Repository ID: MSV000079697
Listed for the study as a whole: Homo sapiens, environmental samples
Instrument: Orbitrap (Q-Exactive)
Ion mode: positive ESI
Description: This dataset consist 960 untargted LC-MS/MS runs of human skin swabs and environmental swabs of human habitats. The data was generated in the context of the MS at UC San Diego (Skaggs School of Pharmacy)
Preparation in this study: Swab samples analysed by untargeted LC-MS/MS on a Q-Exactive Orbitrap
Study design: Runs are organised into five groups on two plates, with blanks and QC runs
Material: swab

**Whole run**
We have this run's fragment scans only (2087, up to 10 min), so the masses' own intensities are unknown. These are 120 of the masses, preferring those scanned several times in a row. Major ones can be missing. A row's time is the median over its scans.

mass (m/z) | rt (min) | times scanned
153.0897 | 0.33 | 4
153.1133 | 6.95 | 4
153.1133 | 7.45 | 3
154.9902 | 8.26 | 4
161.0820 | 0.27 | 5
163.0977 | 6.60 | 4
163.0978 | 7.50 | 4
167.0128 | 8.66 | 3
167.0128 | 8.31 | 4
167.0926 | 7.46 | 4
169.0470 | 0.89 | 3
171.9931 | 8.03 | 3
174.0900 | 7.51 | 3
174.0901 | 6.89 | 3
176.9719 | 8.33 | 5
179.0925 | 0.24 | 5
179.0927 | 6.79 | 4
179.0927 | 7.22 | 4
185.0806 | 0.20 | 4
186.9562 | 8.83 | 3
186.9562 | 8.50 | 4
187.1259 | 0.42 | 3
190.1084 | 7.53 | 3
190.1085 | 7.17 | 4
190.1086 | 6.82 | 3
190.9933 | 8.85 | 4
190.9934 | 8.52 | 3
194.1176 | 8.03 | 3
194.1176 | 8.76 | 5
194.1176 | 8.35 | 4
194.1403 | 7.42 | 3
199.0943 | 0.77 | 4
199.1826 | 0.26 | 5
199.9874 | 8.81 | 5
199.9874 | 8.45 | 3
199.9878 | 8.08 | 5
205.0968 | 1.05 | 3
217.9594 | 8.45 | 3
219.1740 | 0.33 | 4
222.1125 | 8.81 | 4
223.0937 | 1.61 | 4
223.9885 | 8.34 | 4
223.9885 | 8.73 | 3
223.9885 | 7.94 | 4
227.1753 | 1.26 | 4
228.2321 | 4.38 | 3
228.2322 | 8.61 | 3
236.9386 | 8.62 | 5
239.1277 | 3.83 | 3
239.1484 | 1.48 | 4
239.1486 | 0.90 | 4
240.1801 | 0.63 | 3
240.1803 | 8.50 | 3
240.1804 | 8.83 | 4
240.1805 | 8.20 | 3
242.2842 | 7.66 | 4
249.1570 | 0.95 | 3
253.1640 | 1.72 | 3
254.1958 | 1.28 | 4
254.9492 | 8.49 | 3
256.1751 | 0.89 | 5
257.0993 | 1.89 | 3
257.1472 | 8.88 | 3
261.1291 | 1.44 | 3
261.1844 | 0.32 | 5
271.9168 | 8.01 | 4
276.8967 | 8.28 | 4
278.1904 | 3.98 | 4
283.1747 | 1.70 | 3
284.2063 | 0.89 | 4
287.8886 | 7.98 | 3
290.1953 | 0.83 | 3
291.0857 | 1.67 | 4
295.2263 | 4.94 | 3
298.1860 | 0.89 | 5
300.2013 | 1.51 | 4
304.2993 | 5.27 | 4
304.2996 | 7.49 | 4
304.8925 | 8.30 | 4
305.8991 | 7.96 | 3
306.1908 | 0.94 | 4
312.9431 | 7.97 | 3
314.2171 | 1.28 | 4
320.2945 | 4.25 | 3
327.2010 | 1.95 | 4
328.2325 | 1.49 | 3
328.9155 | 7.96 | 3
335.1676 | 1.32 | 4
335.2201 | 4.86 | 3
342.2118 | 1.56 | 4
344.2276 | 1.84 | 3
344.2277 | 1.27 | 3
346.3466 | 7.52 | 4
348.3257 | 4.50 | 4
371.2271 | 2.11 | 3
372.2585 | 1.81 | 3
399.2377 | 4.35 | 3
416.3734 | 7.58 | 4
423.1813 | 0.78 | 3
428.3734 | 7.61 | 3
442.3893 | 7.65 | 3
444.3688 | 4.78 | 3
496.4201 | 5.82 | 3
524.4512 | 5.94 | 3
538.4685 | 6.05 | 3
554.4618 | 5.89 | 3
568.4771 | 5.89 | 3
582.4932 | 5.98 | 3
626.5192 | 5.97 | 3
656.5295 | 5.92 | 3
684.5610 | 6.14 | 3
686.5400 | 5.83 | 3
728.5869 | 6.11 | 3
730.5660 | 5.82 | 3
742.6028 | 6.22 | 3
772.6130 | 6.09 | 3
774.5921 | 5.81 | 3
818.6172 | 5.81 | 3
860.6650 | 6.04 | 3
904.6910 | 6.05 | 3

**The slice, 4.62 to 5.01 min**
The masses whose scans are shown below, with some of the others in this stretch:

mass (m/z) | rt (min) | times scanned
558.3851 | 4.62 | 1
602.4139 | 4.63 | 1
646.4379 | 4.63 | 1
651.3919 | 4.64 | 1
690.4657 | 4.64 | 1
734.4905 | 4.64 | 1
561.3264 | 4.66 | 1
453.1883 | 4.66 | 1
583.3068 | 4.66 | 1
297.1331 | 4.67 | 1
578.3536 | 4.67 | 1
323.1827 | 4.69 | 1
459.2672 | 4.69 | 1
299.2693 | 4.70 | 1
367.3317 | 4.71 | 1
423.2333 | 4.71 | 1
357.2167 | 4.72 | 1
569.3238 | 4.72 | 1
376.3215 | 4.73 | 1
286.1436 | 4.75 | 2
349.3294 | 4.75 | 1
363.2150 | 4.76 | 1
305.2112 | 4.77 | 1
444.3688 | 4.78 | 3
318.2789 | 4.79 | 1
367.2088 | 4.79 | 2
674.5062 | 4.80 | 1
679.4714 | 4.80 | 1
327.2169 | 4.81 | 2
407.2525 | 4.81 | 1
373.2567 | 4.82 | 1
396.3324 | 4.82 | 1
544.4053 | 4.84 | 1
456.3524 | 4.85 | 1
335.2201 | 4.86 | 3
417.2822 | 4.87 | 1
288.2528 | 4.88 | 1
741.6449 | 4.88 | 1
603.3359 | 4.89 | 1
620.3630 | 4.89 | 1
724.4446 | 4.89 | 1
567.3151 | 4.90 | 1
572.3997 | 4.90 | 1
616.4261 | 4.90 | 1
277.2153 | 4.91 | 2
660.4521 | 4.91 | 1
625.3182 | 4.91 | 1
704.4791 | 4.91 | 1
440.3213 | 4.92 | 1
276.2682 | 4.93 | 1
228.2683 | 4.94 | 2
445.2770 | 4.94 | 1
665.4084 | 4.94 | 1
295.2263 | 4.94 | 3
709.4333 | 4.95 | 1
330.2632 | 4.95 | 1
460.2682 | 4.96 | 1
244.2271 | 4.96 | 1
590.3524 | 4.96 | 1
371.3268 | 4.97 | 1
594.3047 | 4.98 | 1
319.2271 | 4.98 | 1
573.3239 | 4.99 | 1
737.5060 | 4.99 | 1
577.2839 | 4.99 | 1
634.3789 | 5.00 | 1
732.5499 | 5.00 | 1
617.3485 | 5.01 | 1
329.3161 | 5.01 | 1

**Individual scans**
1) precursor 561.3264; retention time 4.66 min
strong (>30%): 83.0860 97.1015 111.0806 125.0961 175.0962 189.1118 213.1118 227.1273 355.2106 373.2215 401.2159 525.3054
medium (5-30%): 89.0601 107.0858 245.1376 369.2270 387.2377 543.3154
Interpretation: Tentative composition C28H49O11+.
Assigned peaks:
83.0860 C6H11+
89.0601 C4H9O2+
97.1015 C7H13+
107.0858 C8H11+
111.0806 C7H11O+
125.0961 C8H13O+
175.0962 C8H15O4+
189.1118 C9H17O4+
213.1118 C11H17O4+
227.1273 C12H19O4+
369.2270 C20H33O6+
373.2215 C19H33O7+
387.2377 C20H35O7+
525.3054 C28H45O9+
543.3154 C28H47O10+

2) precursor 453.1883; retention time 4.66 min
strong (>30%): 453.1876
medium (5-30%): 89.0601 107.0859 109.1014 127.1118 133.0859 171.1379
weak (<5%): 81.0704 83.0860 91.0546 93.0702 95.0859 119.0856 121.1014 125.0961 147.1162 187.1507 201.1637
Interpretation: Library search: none. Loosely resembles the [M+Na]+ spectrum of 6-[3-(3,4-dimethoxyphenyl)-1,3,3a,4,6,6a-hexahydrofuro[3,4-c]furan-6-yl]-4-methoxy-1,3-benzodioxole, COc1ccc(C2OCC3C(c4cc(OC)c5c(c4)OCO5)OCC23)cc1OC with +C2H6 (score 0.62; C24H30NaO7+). Tentative formulas, best first: C24H30NaO7+, score 0.11. Small ions: 127.1118 C8H15O+, 125.0961 C8H13O+, 121.1014 C9H13+, 119.0856 C9H11+, 109.1014 C8H13+, 107.0859 C8H11+, 95.0859 C7H11+, 93.0702 C7H9+, 91.0546 C7H7+, 89.0601 C4H9O2+, 83.0860 C6H11+, 81.0704 C6H9+. Often a marker: 91.0546 (benzyl or tropylium), 89.0601 (polyethylene glycol unit); isomers are possible.

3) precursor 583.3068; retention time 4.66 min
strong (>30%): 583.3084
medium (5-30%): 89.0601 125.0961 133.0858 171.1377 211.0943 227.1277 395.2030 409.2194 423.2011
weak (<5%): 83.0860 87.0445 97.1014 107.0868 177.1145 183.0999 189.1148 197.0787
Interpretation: Tentative composition C28H48NaO11+.
Assigned peaks:
83.0860 C6H11+
87.0445 C4H7O2+
89.0601 C4H9O2+
97.1014 C7H13+
125.0961 C8H13O+
171.1377 C10H19O2+
183.0999 C8H16NaO3+
197.0787 C8H14NaO4+
211.0943 C9H16NaO4+
227.1277 C12H19O4+
409.2194 C20H34NaO7+
423.2011 C20H32NaO8+
583.3084 C28H48NaO11+ (precursor)

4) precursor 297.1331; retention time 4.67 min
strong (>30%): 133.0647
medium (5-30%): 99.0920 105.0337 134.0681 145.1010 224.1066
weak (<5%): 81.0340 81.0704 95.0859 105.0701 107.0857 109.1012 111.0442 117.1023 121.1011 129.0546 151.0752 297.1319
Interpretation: Likely formula C15H20O6 ([M+H]+, ion C15H21O6+).
Assigned peaks:
95.0859 C7H11+
105.0337 C7H5O+
133.0647 C9H9O+
145.1010 C11H13+
297.1319 C15H21O6+ (precursor)

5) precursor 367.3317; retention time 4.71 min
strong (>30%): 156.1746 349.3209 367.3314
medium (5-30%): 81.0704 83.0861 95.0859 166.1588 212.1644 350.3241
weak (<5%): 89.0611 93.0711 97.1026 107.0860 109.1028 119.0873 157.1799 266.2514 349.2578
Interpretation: Likely formula C22H42N2O2 ([M+H]+, ion C22H43N2O2+).
Assigned peaks:
81.0704 C6H9+
83.0861 C6H11+
93.0711 C7H9+
95.0859 C7H11+
107.0860 C8H11+
156.1746 C10H22N+
166.1588 C11H20N+
212.1644 C12H22NO2+
349.3209 C22H41N2O+
367.3314 C22H43N2O2+ (precursor)
Ranked candidates:
O=C1CCCCCCCCCCC(=O)NCCCCCCCCCCN1 as [M+H]+ (in silico), p=9%
1,13-diazacyclotetracosane-2,14-dione, O=C1CCCCCCCCCCNC(=O)CCCCCCCCCCN1 as [M+H]+, p=9%
12-(10-aminodecylamino)-12-oxododecanoic acid, NCCCCCCCCCCNC(=O)CCCCCCCCCCC(=O)O as [M+H-H2O]+, p=3%
not listed, p=79%

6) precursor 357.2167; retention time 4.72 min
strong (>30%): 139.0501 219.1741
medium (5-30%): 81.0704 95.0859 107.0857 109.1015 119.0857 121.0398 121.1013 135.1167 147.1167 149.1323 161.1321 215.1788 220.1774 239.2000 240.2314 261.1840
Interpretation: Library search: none. Tentative formulas, best first: C21H29N2O3+, score 0.47. Small ions: 149.1323 C11H17+, 147.1167 C11H15+, 139.0501 C6H7N2O2+, 135.1167 C10H15+, 121.1013 C9H13+, 119.0857 C9H11+, 109.1015 C8H13+, 107.0857 C8H11+, 95.0859 C7H11+, 81.0704 C6H9+.

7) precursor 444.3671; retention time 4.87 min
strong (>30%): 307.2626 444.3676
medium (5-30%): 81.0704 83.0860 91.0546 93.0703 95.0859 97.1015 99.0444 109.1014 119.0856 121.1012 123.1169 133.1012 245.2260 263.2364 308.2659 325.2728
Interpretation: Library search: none. Tentative formulas, best first: C25H50NO5+, score 0.33. Small ions: 123.1169 C9H15+, 121.1012 C9H13+, 119.0856 C9H11+, 109.1014 C8H13+, 99.0444 C5H7O2+, 97.1015 C7H13+, 95.0859 C7H11+, 93.0703 C7H9+, 91.0546 C7H7+, 83.0860 C6H11+, 81.0704 C6H9+.

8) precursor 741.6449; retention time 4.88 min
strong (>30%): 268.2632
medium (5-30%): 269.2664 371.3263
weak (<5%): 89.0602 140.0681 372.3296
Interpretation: Tentative composition C42H85N4O6+.
Assigned peaks:
268.2632 C17H34NO+
371.3263 C21H43N2O3+

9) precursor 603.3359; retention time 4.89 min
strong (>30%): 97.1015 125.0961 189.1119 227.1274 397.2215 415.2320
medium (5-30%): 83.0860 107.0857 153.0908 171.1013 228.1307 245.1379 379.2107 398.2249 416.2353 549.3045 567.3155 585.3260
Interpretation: Tentative composition C30H51O12+.
Assigned peaks:
83.0860 C6H11+
97.1015 C7H13+
107.0857 C8H11+
125.0961 C8H13O+
153.0908 C9H13O2+
171.1013 C9H15O3+
189.1119 C9H17O4+
227.1274 C12H19O4+
245.1379 C12H21O5+
397.2215 C21H33O7+
415.2320 C21H35O8+
567.3155 C30H47O10+
585.3260 C30H49O11+

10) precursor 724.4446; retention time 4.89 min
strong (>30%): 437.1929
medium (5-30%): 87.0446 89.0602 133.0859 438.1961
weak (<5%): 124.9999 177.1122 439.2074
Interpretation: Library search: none. No confident formula. Small ions: 89.0602 C4H9O2+, 87.0446 C4H7O2+. Often a marker: 89.0602 (polyethylene glycol unit); isomers are possible.

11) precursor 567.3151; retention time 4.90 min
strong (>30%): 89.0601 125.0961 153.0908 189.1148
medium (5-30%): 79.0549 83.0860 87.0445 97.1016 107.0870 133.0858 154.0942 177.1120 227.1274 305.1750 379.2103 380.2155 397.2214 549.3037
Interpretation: Tentative composition C30H47O10+. Another ion of the same compound would help confirm this.
Assigned peaks:
79.0549 C6H7+
83.0860 C6H11+
87.0445 C4H7O2+
89.0601 C4H9O2+
97.1016 C7H13+
125.0961 C8H13O+
153.0908 C9H13O2+
227.1274 C12H19O4+
305.1750 C18H25O4+
397.2214 C21H33O7+

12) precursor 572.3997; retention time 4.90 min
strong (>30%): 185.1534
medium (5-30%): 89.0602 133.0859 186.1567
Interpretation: Tentatively CCCCCCCCC(=O)OCCOCCOCCOCCOCCOCCOCCOCCOCCO (C27H54O11, [M+NH4]+).
Assigned peaks:
89.0602 C4H9O2+
185.1534 C11H21O2+
Ranked candidates for C27H54O11 [M+NH4]+:
CCCCCCCCC(=O)OCCOCCOCCOCCOCCOCCOCCOCCOCCO, p=62%
not listed, p=38%

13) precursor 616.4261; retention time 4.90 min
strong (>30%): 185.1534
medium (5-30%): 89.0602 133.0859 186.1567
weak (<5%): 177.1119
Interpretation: Tentatively CCCCCCCCC(=O)OCCOCCOCCOCCOCCOCCOCCOCCOCCOCCO (C29H58O12, [M+NH4]+).
Assigned peaks:
89.0602 C4H9O2+
185.1534 C11H21O2+
Ranked candidates for C29H58O12 [M+NH4]+:
CCCCCCCCC(=O)OCCOCCOCCOCCOCCOCCOCCOCCOCCOCCO, p=64%
not listed, p=36%

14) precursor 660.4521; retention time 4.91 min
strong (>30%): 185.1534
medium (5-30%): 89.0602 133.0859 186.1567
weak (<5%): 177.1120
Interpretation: [M+NH4]+ of C31H62O13, probably CCCCCCCCC(=O)OCCOCCOCCOCCOCCOCCOCCOCCOCCOCCOCCO.
Assigned peaks:
89.0602 C4H9O2+
185.1534 C11H21O2+
Ranked candidates for C31H62O13 [M+NH4]+:
CCCCCCCCC(=O)OCCOCCOCCOCCOCCOCCOCCOCCOCCOCCOCCO, p=72%
not listed, p=28%

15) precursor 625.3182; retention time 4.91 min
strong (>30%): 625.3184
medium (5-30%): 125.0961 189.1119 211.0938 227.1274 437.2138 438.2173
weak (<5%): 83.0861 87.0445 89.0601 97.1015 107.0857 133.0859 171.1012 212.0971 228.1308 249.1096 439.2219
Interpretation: Tentative composition C30H50NaO12+.
Assigned peaks:
83.0861 C6H11+
87.0445 C4H7O2+
89.0601 C4H9O2+
97.1015 C7H13+
107.0857 C8H11+
125.0961 C8H13O+
171.1012 C9H15O3+
189.1119 C9H17O4+
211.0938 C9H16NaO4+
227.1274 C12H19O4+
249.1096 C12H18NaO4+
437.2138 C21H34NaO8+
625.3184 C30H50NaO12+ (precursor)

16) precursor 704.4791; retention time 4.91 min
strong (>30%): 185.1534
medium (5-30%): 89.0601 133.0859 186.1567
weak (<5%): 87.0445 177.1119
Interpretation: Tentatively CCCCCCCCC(=O)OCCOCCOCCOCCOCCOCCOCCOCCOCCOCCOCCOCCO (C33H66O14, [M+NH4]+). Class: Fatty Acyls.
Assigned peaks:
89.0601 C4H9O2+
185.1534 C11H21O2+
Ranked candidates for C33H66O14 [M+NH4]+:
CCCCCCCCC(=O)OCCOCCOCCOCCOCCOCCOCCOCCOCCOCCOCCOCCO, p=68%
not listed, p=32%

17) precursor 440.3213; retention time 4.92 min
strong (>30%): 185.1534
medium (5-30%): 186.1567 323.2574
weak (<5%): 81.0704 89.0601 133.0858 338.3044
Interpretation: Tentatively CCCCCCCCC(=O)OCCOCCOCCOCCOCCOCCO (C21H42O8, [M+NH4]+).
Assigned peaks:
89.0601 C4H9O2+
185.1534 C11H21O2+
323.2574 C20H35O3+
Ranked candidates for C21H42O8 [M+NH4]+:
CCCCCCCCC(=O)OCCOCCOCCOCCOCCOCCO, p=51%
not listed, p=49%

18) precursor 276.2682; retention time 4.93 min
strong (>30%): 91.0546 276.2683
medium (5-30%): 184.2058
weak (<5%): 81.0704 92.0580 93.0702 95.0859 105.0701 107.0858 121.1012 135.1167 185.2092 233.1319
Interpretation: Likely formula C19H34N ([M]+, ion C19H34N+).
Assigned peaks:
91.0546 C7H7+
184.2058 C12H26N+
276.2683 C19H34N+ (precursor)
Ranked candidates for C19H34N [M]+:
Benzyl-dimethyl-decylammonium, CCCCCCCCCC[N+](C)(C)Cc1ccccc1, p=29%
not listed, p=71%

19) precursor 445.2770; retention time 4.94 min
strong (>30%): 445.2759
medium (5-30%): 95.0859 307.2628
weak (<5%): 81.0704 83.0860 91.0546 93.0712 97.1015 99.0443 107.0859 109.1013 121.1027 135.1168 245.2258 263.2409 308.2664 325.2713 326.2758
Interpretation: Appears at about the same time as scan 17, and the two masses fit one molecule, C21H42O8, as [M+NH4]+ there and [M+Na]+ here. Without that clue: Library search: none. No confident formula. Small ions: 135.1168 C10H15+, 109.1013 C8H13+, 107.0859 C8H11+, 99.0443 C5H7O2+, 97.1015 C7H13+, 95.0859 C7H11+, 91.0546 C7H7+, 83.0860 C6H11+, 81.0704 C6H9+. Often a marker: 91.0546 (benzyl or tropylium); isomers are possible.

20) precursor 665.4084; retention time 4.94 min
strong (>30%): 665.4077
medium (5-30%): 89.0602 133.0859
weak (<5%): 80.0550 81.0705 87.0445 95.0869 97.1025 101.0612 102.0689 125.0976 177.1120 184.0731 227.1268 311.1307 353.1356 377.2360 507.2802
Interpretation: Comes out with scan 14, and together they fit one molecule, C31H62O13, as [M+NH4]+ there and [M+Na]+ here. From this scan alone: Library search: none. No confident formula. Small ions: 89.0602 C4H9O2+, 87.0445 C4H7O2+, 81.0705 C6H9+. Often a marker: 89.0602 (polyethylene glycol unit); isomers are possible.

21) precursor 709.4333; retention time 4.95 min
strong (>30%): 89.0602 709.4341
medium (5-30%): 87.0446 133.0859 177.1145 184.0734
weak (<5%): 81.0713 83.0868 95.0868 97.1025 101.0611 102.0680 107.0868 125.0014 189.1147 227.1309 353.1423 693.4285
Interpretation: Comes out with scan 16, and together they fit one molecule, C33H66O14, as [M+NH4]+ there and [M+Na]+ here. Tentatively CCCCCCCCC(=O)OCCOCCOCCOCCOCCOCCOCCOCCOCCOCCOCCOCCO (C33H66O14, [M+Na]+). Class: Fatty Acyls. Another ion of the same compound would help confirm this.
Assigned peaks:
87.0446 C4H7O2+
89.0602 C4H9O2+
353.1423 C12H26NaO10+
709.4341 C33H66NaO14+ (precursor)

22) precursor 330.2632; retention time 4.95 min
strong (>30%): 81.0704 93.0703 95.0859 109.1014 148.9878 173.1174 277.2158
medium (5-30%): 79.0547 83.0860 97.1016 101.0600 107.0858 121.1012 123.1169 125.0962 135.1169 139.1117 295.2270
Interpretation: Likely formula C18H32O4 ([M+NH4]+, ion C18H36NO4+).
Assigned peaks:
79.0547 C6H7+
81.0704 C6H9+
83.0860 C6H11+
93.0703 C7H9+
95.0859 C7H11+
97.1016 C7H13+
101.0600 C5H9O2+
107.0858 C8H11+
109.1014 C8H13+
121.1012 C9H13+
123.1169 C9H15+
125.0962 C8H13O+
135.1169 C10H15+
139.1117 C9H15O+
173.1174 C9H17O3+
277.2158 C18H29O2+
295.2270 C18H31O3+

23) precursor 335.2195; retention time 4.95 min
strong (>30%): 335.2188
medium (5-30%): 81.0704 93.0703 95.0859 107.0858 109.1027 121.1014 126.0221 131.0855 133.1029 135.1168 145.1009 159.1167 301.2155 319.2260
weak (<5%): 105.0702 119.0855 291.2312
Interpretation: Tentative composition C18H32NaO4+.
Assigned peaks:
81.0704 C6H9+
93.0703 C7H9+
95.0859 C7H11+
105.0702 C8H9+
107.0858 C8H11+
119.0855 C9H11+
121.1014 C9H13+
131.0855 C10H11+
135.1168 C10H15+
145.1009 C11H13+
159.1167 C12H15+
335.2188 C18H32NaO4+ (precursor)

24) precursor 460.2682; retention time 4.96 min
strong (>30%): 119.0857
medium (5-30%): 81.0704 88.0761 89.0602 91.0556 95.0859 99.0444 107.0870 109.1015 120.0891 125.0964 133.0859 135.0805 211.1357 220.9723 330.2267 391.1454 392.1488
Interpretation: Tentative composition C25H35N5NaO2+.
Assigned peaks:
81.0704 C6H9+
88.0761 C4H10NO+
95.0859 C7H11+
99.0444 C5H7O2+
109.1015 C8H13+
119.0857 C9H11+
125.0964 C8H13O+
135.0805 C9H11O+
211.1357 C15H17N+•
330.2267 C16H29N5NaO+

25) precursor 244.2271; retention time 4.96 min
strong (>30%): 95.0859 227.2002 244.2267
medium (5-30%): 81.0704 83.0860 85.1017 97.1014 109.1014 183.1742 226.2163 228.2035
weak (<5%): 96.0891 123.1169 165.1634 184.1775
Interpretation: Tentatively N-lauroylethanolamine, CCCCCCCCCCCC(=O)NCCO or a related isomer (C14H29NO2, [M+H]+).
Assigned peaks:
81.0704 C6H9+
83.0860 C6H11+
85.1017 C6H13+
95.0859 C7H11+
97.1014 C7H13+
109.1014 C8H13+
123.1169 C9H15+
183.1742 C12H23O+
226.2163 C14H28NO+
227.2002 C14H27O2+
244.2267 C14H30NO2+ (precursor)

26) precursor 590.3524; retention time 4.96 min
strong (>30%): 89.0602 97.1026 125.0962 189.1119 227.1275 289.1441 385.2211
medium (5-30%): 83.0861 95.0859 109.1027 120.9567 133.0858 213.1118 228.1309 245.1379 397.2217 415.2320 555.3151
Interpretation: Tentative composition C29H52NO11+.
Assigned peaks:
83.0861 C6H11+
89.0602 C4H9O2+
95.0859 C7H11+
125.0962 C8H13O+
189.1119 C9H17O4+
213.1118 C11H17O4+
227.1275 C12H19O4+
245.1379 C12H21O5+
289.1441 C17H21O4+
397.2217 C21H33O7+
415.2320 C21H35O8+

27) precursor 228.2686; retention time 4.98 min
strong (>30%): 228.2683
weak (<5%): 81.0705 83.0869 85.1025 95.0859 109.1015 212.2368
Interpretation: Composition C15H34N+; not identified further.

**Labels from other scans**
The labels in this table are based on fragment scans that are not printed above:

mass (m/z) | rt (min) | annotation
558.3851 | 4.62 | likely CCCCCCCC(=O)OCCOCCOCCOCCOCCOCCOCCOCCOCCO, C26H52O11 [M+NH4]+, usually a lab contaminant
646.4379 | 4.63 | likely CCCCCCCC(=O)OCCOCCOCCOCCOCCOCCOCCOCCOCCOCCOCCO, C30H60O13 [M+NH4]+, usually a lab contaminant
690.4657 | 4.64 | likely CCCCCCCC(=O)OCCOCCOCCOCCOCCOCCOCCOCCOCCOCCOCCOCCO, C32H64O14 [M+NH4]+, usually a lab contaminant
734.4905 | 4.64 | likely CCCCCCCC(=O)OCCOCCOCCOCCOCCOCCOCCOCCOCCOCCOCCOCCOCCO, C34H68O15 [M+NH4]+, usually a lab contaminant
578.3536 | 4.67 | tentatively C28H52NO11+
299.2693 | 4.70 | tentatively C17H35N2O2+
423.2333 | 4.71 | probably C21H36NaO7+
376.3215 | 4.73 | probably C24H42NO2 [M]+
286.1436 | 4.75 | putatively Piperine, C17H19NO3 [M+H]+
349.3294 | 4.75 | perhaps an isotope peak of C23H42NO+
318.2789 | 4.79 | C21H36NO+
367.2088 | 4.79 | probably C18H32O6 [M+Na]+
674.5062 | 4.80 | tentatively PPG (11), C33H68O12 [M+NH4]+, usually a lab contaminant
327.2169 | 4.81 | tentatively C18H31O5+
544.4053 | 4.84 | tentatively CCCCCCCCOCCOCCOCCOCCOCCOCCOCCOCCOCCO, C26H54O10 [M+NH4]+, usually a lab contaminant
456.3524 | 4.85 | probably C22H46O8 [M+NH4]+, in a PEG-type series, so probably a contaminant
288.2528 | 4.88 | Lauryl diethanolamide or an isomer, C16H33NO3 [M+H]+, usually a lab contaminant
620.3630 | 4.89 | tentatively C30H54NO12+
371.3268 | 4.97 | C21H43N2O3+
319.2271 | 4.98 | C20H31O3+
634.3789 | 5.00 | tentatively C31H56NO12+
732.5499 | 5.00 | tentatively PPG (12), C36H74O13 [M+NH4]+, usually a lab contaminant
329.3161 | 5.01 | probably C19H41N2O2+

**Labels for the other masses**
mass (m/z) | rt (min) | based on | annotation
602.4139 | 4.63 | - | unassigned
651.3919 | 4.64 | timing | probably [M+Na]+ of the molecule that gives 646.4379 (C30H60O13), usually a lab contaminant
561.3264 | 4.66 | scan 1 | tentatively C28H49O11+
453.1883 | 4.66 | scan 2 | unassigned
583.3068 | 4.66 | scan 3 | tentatively C28H48NaO11+
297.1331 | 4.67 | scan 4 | probably C15H20O6 [M+H]+
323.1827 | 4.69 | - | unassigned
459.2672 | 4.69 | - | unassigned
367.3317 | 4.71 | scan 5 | probably C22H42N2O2 [M+H]+
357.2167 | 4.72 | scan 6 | unassigned
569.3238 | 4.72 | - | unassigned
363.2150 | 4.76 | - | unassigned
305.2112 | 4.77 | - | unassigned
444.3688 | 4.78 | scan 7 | unassigned
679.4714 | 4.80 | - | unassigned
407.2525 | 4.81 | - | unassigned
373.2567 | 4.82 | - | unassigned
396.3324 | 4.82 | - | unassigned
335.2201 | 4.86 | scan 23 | tentatively C18H32NaO4+
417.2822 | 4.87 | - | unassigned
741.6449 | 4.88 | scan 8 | tentatively C42H85N4O6+
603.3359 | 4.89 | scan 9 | tentatively C30H51O12+
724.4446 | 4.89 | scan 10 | unassigned
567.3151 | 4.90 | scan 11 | tentatively C30H47O10+
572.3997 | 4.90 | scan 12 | tentatively CCCCCCCCC(=O)OCCOCCOCCOCCOCCOCCOCCOCCOCCO, C27H54O11 [M+NH4]+, usually a lab contaminant
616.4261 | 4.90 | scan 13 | tentatively CCCCCCCCC(=O)OCCOCCOCCOCCOCCOCCOCCOCCOCCOCCO, C29H58O12 [M+NH4]+, usually a lab contaminant
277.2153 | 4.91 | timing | probably [M+H-2H2O]+ of the molecule that gives 330.2632 (C18H32O4)
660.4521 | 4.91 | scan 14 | likely CCCCCCCCC(=O)OCCOCCOCCOCCOCCOCCOCCOCCOCCOCCOCCO, C31H62O13 [M+NH4]+, usually a lab contaminant
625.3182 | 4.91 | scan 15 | tentatively C30H50NaO12+
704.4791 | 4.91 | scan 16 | tentatively CCCCCCCCC(=O)OCCOCCOCCOCCOCCOCCOCCOCCOCCOCCOCCOCCO, C33H66O14 [M+NH4]+, usually a lab contaminant
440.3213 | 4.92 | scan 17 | tentatively CCCCCCCCC(=O)OCCOCCOCCOCCOCCOCCO, C21H42O8 [M+NH4]+, usually a lab contaminant
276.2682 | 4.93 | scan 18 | probably C19H34N [M]+
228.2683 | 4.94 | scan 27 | probably C15H34N+
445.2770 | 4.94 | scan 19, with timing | probably [M+Na]+ of the molecule that gives 440.3213 (tentatively CCCCCCCCC(=O)OCCOCCOCCOCCOCCOCCO), usually a lab contaminant
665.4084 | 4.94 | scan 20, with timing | probably [M+Na]+ of the molecule that gives 660.4521 (C31H62O13), usually a lab contaminant
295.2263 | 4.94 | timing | probably [M+H-H2O]+ of the molecule that gives 330.2632 (C18H32O4)
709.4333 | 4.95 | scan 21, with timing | probably [M+Na]+ of the molecule that gives 704.4791 (C33H66O14), usually a lab contaminant
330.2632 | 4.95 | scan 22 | probably C18H32O4 [M+NH4]+
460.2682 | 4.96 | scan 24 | tentatively C25H35N5NaO2+
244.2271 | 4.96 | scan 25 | tentatively N-lauroylethanolamine or an isomer, C14H29NO2 [M+H]+
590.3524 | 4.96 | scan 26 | tentatively C29H52NO11+
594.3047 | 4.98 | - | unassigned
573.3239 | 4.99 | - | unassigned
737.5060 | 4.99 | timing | probably [M+Na]+ of the molecule that gives 732.5499 (tentatively PPG (12)), usually a lab contaminant
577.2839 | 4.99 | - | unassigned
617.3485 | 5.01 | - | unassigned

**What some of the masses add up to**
- At 4.63 min, 2 masses probably come from one molecule, likely CCCCCCCC(=O)OCCOCCOCCOCCOCCOCCOCCOCCOCCOCCOCCO (C30H60O13), usually a lab contaminant: 646.4379 [M+NH4]+ and 651.3919 [M+Na]+.
- At 4.91 min, 2 masses probably come from one molecule, likely CCCCCCCCC(=O)OCCOCCOCCOCCOCCOCCOCCOCCOCCOCCOCCO (C31H62O13), usually a lab contaminant: 660.4521 [M+NH4]+ and 665.4084 [M+Na]+.
- At 4.91 min, 2 masses probably come from one molecule, tentatively CCCCCCCCC(=O)OCCOCCOCCOCCOCCOCCOCCOCCOCCOCCOCCOCCO (C33H66O14), usually a lab contaminant: 704.4791 [M+NH4]+ and 709.4333 [M+Na]+.
- At 4.92 min, 2 masses probably come from one molecule, tentatively CCCCCCCCC(=O)OCCOCCOCCOCCOCCOCCO (C21H42O8), usually a lab contaminant: 440.3213 [M+NH4]+ and 445.2770 [M+Na]+.
- At 4.95 min, 3 masses probably come from one molecule, C18H32O4: 330.2632 [M+NH4]+, 295.2263 [M+H-H2O]+ and 277.2153 [M+H-2H2O]+.
- At 5.00 min, 2 masses probably come from one molecule, tentatively PPG (12) (C36H74O13), usually a lab contaminant: 732.5499 [M+NH4]+ and 737.5060 [M+Na]+.